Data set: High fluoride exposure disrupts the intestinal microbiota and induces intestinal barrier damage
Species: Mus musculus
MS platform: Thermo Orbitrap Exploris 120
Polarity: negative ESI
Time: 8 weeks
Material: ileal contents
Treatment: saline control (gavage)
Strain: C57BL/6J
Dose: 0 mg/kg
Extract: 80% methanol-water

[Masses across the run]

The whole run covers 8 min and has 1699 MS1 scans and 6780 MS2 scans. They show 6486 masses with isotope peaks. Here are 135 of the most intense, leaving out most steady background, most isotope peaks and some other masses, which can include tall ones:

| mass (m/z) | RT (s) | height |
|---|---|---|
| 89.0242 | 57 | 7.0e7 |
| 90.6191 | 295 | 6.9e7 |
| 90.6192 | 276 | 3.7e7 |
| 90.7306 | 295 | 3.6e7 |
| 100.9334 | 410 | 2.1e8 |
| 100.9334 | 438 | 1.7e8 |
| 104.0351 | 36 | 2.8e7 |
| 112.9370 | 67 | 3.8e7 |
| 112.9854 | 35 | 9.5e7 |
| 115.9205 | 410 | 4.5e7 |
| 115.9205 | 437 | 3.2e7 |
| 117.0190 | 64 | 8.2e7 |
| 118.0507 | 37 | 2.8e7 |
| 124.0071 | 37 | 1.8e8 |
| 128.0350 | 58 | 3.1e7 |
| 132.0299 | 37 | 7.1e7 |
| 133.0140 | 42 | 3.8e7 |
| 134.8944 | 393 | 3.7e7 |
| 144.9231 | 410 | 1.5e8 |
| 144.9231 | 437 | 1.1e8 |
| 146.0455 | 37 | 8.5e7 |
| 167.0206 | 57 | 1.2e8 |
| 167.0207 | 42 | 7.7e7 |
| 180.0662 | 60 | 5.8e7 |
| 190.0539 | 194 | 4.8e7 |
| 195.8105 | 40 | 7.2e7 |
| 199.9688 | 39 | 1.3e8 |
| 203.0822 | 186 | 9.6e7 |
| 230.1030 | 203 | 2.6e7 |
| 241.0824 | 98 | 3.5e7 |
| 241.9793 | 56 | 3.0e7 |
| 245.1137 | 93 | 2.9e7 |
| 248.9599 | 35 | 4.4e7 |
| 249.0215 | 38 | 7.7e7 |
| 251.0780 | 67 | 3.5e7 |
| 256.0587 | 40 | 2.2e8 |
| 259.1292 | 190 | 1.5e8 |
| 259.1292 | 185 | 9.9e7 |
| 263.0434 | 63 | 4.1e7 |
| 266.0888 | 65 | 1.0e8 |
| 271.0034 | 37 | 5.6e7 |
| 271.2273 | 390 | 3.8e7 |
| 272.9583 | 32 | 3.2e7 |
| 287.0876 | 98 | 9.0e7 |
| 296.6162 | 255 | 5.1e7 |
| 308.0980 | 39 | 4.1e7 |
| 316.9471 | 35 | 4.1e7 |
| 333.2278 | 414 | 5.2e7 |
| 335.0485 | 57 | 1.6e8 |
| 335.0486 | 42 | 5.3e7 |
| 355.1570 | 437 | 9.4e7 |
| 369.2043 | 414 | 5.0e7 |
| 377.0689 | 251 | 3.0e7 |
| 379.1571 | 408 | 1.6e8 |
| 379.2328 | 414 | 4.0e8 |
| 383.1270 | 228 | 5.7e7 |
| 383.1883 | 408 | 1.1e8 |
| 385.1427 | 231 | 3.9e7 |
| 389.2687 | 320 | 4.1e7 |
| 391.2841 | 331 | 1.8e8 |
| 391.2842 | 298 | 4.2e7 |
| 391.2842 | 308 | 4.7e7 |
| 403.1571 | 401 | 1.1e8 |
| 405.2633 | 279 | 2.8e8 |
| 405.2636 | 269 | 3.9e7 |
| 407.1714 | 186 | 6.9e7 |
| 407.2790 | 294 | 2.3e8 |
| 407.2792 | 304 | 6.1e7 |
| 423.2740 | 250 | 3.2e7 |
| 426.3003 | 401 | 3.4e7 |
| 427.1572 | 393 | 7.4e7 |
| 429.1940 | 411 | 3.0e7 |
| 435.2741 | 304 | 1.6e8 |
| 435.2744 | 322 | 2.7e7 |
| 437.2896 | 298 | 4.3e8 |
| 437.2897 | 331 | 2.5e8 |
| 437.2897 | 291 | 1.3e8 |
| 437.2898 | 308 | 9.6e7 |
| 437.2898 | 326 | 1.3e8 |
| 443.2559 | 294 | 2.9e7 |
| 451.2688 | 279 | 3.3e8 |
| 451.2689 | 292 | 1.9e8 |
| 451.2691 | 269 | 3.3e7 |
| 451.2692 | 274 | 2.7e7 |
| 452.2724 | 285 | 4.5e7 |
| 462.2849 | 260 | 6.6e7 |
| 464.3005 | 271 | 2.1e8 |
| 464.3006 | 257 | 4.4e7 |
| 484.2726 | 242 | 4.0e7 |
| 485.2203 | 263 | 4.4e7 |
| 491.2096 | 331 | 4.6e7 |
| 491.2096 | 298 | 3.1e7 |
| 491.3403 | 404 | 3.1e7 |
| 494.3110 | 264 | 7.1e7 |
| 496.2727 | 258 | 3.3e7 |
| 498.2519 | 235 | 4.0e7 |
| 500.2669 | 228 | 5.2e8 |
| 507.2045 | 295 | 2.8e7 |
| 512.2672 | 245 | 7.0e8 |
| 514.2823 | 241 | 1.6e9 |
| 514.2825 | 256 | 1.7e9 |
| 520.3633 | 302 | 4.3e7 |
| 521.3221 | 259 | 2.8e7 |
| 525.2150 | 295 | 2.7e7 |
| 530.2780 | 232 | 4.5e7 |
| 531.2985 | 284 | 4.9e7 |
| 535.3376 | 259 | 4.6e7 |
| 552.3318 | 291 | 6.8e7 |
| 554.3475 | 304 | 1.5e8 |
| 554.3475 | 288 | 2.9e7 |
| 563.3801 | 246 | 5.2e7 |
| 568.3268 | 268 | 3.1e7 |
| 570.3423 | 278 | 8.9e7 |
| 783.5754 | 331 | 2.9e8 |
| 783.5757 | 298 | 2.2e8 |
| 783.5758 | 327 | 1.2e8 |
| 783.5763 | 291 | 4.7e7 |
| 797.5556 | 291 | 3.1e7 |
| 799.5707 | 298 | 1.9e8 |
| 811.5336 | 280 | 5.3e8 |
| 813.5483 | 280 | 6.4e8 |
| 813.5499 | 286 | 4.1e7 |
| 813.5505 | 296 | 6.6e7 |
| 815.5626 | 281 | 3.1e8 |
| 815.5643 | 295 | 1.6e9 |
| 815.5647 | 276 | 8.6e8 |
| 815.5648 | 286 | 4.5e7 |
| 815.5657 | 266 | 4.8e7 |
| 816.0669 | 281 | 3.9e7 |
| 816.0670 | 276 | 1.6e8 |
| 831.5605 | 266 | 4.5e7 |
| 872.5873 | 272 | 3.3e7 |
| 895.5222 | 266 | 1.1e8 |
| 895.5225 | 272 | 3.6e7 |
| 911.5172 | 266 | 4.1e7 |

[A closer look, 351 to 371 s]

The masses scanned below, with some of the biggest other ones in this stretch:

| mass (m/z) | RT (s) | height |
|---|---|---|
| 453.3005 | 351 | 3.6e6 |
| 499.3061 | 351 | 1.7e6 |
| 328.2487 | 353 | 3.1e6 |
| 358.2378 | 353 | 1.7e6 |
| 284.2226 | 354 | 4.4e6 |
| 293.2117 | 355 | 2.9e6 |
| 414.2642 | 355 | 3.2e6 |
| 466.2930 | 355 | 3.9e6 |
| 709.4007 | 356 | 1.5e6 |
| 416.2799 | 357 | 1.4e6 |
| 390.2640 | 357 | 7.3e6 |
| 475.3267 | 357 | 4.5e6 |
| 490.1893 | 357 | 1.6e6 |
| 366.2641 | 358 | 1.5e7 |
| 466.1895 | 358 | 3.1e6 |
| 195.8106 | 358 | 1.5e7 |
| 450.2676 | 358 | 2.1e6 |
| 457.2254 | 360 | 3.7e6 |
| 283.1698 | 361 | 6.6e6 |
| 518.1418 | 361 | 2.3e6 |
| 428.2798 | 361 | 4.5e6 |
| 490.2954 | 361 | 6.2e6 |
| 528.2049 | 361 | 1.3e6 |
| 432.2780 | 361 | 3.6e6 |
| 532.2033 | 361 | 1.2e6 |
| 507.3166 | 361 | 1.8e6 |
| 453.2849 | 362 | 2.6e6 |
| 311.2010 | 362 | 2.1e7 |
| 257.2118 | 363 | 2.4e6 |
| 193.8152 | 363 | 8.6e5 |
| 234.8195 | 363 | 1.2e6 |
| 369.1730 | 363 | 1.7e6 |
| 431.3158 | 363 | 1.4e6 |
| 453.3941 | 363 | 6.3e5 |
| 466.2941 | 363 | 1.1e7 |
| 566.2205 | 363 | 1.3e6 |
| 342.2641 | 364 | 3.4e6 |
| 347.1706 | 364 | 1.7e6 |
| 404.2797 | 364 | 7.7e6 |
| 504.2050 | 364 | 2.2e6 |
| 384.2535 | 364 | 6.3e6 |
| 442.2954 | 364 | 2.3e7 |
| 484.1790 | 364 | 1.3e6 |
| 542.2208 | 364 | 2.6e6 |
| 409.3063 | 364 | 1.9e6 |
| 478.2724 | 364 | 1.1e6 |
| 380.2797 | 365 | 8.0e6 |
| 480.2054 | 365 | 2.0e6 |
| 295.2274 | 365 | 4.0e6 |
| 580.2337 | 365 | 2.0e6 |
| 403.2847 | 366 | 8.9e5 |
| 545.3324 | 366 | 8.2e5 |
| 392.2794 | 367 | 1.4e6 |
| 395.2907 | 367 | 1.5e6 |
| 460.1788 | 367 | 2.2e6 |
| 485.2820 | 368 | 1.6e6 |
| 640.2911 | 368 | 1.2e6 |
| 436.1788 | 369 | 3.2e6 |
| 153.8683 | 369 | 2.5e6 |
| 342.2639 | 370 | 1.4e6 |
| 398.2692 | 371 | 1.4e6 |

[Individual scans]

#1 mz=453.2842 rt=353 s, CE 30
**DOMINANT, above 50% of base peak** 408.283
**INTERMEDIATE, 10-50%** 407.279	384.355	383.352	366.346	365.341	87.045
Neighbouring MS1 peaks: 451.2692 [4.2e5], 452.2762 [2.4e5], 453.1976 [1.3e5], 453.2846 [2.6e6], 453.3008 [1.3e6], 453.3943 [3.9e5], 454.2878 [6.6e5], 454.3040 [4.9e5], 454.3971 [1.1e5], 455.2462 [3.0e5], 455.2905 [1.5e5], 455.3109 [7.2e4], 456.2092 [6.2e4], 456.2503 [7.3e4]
Peaks explained: 407.279 C24H39O5-, 87.045 C4H7O2-. The ion is C25H41O7-. Much of the strong signal is not assigned to this ion.

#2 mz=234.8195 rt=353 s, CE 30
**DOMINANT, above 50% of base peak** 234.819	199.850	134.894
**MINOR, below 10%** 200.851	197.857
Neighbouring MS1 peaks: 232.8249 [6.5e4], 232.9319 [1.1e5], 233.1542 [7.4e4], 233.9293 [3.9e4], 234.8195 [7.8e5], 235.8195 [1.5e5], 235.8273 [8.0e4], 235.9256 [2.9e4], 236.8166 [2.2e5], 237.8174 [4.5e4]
Likely inorganic or metal-containing ion. (p = 0.80)

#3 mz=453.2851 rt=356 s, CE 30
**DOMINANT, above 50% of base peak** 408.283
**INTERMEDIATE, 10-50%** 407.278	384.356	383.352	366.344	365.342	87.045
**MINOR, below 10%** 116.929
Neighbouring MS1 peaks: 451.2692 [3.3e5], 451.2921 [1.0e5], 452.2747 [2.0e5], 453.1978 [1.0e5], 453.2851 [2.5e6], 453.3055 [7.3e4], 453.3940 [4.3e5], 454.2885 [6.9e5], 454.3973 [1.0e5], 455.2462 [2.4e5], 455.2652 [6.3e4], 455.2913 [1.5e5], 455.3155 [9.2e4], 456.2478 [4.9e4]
The ion is C25H41O7-. Much of the strong signal is not assigned to this ion.

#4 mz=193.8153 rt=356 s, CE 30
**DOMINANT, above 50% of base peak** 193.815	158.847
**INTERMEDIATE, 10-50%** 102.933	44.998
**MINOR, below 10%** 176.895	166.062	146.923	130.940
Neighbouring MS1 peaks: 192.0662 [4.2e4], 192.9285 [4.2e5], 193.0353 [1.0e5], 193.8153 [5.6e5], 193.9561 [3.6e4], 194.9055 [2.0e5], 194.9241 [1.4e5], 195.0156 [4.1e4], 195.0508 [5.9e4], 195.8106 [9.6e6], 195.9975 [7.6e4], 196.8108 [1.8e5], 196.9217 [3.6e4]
Likely inorganic or metal-containing ion. (p = 0.80)

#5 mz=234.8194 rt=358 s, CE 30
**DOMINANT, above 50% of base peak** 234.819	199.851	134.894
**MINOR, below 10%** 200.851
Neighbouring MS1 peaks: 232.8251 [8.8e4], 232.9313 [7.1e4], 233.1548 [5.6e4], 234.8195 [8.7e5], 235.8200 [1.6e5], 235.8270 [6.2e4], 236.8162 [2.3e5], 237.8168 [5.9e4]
Likely inorganic or metal-containing ion. (p = 0.80)

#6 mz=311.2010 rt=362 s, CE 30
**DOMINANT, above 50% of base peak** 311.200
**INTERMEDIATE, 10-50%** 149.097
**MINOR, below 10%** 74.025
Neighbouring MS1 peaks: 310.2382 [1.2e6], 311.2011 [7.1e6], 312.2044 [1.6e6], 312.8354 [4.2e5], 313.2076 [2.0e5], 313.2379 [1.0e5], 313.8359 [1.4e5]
Ion C21H27O2-, likely [M-H]- of C21H28O2; structure open. This scan alone may not settle the call. (p = 0.79)

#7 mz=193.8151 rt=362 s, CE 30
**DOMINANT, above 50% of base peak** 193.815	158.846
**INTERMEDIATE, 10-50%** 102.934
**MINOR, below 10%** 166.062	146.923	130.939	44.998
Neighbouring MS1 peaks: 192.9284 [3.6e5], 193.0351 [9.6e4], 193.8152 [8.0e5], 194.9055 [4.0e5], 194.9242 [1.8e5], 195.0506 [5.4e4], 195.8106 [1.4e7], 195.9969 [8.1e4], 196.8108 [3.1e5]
Likely inorganic or metal-containing ion. (p = 0.80)

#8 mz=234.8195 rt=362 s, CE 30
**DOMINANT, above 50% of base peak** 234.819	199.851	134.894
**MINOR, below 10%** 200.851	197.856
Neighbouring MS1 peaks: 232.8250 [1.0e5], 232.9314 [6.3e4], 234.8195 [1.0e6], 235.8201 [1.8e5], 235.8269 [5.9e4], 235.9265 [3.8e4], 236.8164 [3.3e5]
Likely inorganic or metal-containing ion. (p = 0.80)

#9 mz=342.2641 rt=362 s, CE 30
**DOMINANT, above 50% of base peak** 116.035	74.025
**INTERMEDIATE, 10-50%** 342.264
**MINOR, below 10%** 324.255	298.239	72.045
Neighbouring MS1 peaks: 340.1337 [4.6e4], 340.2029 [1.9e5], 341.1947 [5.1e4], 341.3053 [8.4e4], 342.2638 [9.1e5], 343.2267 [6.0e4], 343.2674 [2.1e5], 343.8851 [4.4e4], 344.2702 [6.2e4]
Assigned product ions: 298.239 C17H32NO3-, 116.035 C4H6NO3-, 74.025 C2H4NO2-, 72.045 C3H6NO-. Ion C19H36NO4-, likely [M-H]- of C19H37NO4; structure open. (p = 1.00)

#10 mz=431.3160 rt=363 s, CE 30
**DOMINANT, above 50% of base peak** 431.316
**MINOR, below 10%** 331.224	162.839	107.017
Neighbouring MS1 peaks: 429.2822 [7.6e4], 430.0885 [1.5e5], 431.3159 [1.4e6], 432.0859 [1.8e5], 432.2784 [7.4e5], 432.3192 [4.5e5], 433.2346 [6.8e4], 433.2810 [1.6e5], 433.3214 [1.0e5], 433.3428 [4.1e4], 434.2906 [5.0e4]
Ion formula probably C27H43O4-. This scan alone may not settle the call.

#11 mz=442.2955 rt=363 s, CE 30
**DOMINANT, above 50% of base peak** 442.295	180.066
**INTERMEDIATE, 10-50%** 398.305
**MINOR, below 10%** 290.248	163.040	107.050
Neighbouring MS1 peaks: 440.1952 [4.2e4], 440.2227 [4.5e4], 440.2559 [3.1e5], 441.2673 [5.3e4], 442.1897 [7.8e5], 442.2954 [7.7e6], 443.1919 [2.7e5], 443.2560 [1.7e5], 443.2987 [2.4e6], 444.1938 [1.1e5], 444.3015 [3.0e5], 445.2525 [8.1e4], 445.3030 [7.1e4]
The ion is C27H40NO4-. (p = 1.00)

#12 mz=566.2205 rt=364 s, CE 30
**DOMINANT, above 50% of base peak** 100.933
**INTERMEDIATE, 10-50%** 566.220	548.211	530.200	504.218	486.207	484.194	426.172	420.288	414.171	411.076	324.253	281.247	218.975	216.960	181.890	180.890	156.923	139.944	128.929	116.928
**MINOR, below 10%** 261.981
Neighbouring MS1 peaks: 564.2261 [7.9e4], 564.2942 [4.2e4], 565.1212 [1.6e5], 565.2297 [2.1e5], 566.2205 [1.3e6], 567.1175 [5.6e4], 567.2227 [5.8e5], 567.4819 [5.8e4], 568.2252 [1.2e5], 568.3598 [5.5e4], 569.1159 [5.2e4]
Neutral losses: H2O to 548.211, 2 H2O to 530.200.

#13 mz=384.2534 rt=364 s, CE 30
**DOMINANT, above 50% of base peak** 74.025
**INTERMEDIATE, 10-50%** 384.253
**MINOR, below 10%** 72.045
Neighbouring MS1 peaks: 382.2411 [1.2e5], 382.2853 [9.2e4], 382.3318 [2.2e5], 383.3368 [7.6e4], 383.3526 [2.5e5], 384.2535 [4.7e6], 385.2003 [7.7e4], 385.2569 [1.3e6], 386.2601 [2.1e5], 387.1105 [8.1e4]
Assigned ions: 74.025 C2H4NO2-, 72.045 C3H6NO-. Probably FA 22:6 amide of glycine, C24H35NO3, as [M-H]-. (p = 0.83)

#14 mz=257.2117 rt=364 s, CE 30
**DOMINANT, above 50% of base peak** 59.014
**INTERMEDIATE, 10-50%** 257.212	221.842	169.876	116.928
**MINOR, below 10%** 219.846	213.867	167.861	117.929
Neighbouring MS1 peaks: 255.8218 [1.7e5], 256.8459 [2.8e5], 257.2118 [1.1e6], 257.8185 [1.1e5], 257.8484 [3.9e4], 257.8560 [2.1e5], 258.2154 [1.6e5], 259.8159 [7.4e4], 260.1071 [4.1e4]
The ion is C15H29O3-. (p = 0.96) Likely class: Fatty Acyls.

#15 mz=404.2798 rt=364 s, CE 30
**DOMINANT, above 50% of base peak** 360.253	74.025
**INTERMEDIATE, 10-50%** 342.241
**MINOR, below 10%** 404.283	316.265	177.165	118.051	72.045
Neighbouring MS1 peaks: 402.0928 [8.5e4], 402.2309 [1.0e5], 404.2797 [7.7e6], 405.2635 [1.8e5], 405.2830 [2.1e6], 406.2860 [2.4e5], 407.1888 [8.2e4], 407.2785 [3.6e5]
Probably FA 20:4 amide of threonine, C24H39NO4, as [M-H]-. (p = 0.72)

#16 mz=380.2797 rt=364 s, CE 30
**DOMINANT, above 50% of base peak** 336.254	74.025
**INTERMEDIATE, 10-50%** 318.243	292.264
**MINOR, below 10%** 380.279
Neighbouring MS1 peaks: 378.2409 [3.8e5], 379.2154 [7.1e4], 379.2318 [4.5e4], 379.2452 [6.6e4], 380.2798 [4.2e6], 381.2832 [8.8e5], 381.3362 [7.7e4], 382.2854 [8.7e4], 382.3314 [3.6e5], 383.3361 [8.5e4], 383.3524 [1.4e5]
The ion is C22H38NO4-. Possibly formed in the source. (p = 1.00)

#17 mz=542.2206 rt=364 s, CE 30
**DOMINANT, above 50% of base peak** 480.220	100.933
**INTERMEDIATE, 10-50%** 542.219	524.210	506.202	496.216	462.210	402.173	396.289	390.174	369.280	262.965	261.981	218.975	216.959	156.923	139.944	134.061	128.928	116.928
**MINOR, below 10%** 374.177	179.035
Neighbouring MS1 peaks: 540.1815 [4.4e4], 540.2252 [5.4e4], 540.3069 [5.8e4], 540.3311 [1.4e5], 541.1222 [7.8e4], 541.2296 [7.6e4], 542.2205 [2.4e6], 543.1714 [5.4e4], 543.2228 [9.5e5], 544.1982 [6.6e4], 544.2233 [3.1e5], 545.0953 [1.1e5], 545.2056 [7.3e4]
Neutral losses: H2O to 524.210, CH2O2 to 496.216.

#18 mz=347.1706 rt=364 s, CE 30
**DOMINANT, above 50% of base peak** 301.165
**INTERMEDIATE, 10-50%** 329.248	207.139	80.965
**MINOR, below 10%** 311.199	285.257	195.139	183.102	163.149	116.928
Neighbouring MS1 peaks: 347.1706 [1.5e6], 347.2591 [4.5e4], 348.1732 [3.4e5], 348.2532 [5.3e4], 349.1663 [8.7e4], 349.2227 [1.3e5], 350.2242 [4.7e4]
Fragment formulas: 301.165 C15H25O6-, 207.139 C13H19O2-, 195.139 C12H19O2-, 183.102 C10H15O3-, 163.149 C12H19-. Ion formula probably C16H27O8-. (p = 0.83)

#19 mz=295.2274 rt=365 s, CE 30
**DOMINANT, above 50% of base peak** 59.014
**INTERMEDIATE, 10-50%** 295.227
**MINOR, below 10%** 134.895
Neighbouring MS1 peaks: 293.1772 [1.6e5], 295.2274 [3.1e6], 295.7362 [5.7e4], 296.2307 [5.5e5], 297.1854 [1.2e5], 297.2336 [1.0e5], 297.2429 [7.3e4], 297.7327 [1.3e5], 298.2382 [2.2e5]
The ion is C18H31O3-. (p = 0.98)

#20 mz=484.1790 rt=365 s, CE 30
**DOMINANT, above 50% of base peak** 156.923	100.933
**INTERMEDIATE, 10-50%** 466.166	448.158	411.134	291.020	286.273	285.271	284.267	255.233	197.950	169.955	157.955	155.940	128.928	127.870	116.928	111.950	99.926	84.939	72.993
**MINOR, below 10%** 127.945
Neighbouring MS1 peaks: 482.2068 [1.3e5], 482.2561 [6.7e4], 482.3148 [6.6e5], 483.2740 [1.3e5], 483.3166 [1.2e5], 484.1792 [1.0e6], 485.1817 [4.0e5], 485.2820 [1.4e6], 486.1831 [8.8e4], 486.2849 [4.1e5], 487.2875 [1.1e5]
Neutral losses: 2 H2O to 448.158.

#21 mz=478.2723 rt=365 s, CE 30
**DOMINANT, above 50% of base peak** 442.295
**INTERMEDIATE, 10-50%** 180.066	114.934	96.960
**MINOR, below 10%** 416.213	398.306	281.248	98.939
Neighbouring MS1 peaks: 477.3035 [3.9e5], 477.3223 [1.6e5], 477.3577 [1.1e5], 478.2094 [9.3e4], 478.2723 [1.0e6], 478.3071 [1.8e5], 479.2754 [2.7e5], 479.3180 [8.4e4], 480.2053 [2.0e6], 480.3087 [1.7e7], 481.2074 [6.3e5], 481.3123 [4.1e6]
A weak lead: FA 18:2 amide of tyrosine, C27H41NO4, [M+Cl]-. (p = 0.65)

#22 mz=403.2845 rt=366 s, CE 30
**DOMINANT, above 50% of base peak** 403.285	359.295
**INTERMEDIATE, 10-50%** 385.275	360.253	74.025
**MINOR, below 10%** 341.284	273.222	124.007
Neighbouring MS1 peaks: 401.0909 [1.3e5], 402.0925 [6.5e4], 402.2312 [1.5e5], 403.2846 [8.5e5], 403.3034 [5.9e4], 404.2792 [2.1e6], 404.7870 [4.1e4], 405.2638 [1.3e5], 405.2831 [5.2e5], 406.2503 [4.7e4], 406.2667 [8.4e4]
Fragment formulas: 385.275 C25H37O3-, 359.295 C24H39O2-. Ion C25H39O4-, likely [M-H]- of C25H40O4; structure open. (p = 0.95)

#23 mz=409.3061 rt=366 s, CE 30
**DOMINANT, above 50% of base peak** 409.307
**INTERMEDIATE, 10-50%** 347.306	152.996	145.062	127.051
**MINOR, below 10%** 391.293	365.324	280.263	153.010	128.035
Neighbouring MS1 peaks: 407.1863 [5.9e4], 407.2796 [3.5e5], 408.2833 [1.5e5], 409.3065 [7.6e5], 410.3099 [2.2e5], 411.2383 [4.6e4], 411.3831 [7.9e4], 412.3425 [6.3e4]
Assigned ions: 347.306 C22H39N2O-, 145.062 C5H9N2O3-, 127.051 C5H7N2O2-. A weak lead: FA 18:1 amide of glutamine, C23H42N2O4, [M-H]-. (p = 0.60)

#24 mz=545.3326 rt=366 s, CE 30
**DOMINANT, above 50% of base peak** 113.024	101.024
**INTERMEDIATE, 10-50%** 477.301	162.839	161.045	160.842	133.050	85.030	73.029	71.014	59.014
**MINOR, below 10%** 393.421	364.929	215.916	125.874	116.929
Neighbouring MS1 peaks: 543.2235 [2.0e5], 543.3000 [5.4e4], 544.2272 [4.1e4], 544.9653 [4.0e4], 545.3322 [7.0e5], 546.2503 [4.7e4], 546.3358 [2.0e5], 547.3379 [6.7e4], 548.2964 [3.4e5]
Fragment formulas: 161.045 C6H9O5-, 113.024 C5H5O3-, 101.024 C4H5O3-. Ion C28H49O10-, likely [M+HCOO]- of C27H48O8; structure open. (p = 0.83)

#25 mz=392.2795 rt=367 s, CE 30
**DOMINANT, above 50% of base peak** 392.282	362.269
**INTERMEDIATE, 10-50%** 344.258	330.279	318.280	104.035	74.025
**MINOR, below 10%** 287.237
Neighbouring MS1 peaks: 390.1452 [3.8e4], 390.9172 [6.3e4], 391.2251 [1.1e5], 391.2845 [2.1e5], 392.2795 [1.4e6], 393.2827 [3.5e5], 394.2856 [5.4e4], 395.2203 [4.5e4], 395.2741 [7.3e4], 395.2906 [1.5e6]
Fragments: 362.269 C22H36NO3-, 344.258 C22H34NO2-, 330.279 C22H36NO-, 74.025 C2H4NO2-. Ion C23H38NO4-, likely [M-H]- of C23H39NO4; structure open. (p = 0.99) Likely class: Carboxylic acids and derivatives.

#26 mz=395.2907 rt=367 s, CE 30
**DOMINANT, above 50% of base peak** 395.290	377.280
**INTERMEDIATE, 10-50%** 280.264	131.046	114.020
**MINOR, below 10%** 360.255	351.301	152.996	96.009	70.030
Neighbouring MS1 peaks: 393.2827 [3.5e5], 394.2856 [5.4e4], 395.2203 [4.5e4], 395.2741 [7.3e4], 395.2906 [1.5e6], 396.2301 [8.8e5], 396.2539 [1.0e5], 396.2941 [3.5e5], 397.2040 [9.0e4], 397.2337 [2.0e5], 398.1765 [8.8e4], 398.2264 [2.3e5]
Peaks explained: 377.280 C22H37N2O3-, 114.020 C4H4NO3-. The ion is C22H39N2O4-. (p = 1.00)

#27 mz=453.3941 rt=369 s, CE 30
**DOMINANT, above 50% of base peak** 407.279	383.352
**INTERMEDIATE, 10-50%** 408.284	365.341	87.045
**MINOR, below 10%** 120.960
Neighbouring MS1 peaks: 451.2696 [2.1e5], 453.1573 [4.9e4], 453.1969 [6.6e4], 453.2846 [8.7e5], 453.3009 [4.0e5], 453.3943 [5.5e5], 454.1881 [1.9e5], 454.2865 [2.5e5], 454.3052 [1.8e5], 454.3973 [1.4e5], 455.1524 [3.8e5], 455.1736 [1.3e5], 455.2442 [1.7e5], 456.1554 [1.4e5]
Peaks explained: 383.352 C24H47O3-, 365.341 C24H45O2-, 87.045 C4H7O2-. The ion is C28H53O4-. (p = 1.00) The spectrum may be mixed.

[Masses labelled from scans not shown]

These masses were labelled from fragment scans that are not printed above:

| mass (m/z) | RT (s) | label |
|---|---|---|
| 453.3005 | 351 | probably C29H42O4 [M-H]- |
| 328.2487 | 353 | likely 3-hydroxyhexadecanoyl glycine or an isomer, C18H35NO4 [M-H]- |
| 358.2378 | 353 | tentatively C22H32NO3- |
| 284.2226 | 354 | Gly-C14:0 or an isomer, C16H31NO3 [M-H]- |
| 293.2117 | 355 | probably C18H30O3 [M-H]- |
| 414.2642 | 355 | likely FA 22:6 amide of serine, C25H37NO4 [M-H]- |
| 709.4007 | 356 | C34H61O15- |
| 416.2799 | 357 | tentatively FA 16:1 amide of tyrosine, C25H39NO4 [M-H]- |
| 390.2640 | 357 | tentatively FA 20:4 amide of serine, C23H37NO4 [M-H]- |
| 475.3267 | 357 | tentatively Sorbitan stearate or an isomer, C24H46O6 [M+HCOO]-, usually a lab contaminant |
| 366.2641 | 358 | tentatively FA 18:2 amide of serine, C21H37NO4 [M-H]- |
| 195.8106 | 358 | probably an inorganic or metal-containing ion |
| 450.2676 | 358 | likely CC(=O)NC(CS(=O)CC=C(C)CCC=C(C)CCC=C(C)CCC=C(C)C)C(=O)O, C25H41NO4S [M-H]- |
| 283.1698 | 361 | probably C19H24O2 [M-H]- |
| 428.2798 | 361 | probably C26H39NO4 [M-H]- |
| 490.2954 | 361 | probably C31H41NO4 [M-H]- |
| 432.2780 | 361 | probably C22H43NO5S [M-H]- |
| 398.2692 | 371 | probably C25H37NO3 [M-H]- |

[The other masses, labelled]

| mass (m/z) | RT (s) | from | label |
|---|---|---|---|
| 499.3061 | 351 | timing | probably [M+HCOO]- of the molecule that gives 453.3005 (C29H42O4) |
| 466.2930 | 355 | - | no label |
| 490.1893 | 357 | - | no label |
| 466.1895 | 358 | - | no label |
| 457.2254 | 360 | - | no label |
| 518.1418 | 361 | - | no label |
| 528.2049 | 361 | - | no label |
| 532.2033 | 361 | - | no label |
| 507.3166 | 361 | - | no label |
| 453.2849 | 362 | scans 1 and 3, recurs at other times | probably C25H41O7- (the spectrum may be mixed) (perhaps background, or a peak's tail) |
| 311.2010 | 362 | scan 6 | probably C21H28O2 [M-H]- |
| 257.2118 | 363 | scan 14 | C15H29O3- |
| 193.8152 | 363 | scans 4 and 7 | probably an inorganic or metal-containing ion |
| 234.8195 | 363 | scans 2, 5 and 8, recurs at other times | probably an inorganic or metal-containing ion (perhaps background, or a peak's tail) |
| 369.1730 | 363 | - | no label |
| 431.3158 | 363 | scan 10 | tentatively C27H43O4- |
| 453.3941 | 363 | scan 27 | C28H53O4- (the spectrum may be mixed) |
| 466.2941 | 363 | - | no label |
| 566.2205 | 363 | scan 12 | no label |
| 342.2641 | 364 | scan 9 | probably C19H37NO4 [M-H]- |
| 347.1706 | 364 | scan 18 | tentatively C16H27O8- |
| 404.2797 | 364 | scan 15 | likely FA 20:4 amide of threonine, C24H39NO4 [M-H]- |
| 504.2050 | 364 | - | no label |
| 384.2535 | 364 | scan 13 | likely FA 22:6 amide of glycine, C24H35NO3 [M-H]- |
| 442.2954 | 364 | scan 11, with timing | probably [M-H]- of the molecule that gives 478.2724 (tentatively FA 18:2 amide of tyrosine) |
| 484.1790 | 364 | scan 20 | no label |
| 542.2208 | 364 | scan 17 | no label |
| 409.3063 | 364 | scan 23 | tentatively FA 18:1 amide of glutamine, C23H42N2O4 [M-H]- |
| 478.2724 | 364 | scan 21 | tentatively FA 18:2 amide of tyrosine, C27H41NO4 [M+Cl]- |
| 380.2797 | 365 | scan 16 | C22H38NO4- |
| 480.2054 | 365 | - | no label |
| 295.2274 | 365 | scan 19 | C18H31O3- |
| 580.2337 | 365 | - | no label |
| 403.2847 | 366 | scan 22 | probably C25H40O4 [M-H]- |
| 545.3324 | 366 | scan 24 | probably C27H48O8 [M+HCOO]- |
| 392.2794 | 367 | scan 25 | probably C23H39NO4 [M-H]- |
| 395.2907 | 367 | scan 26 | C22H39N2O4- |
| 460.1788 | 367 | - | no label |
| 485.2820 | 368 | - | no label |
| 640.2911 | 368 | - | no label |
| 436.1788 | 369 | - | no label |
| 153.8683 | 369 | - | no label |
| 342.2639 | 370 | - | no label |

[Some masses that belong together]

- At 351 s, 2 masses probably come from one molecule, C29H42O4: 453.3005 [M-H]- and 499.3061 [M+HCOO]-.
- At 364 s, 2 masses probably come from one molecule, tentatively FA 18:2 amide of tyrosine (C27H41NO4): 478.2724 [M+Cl]- and 442.2954 [M-H]-.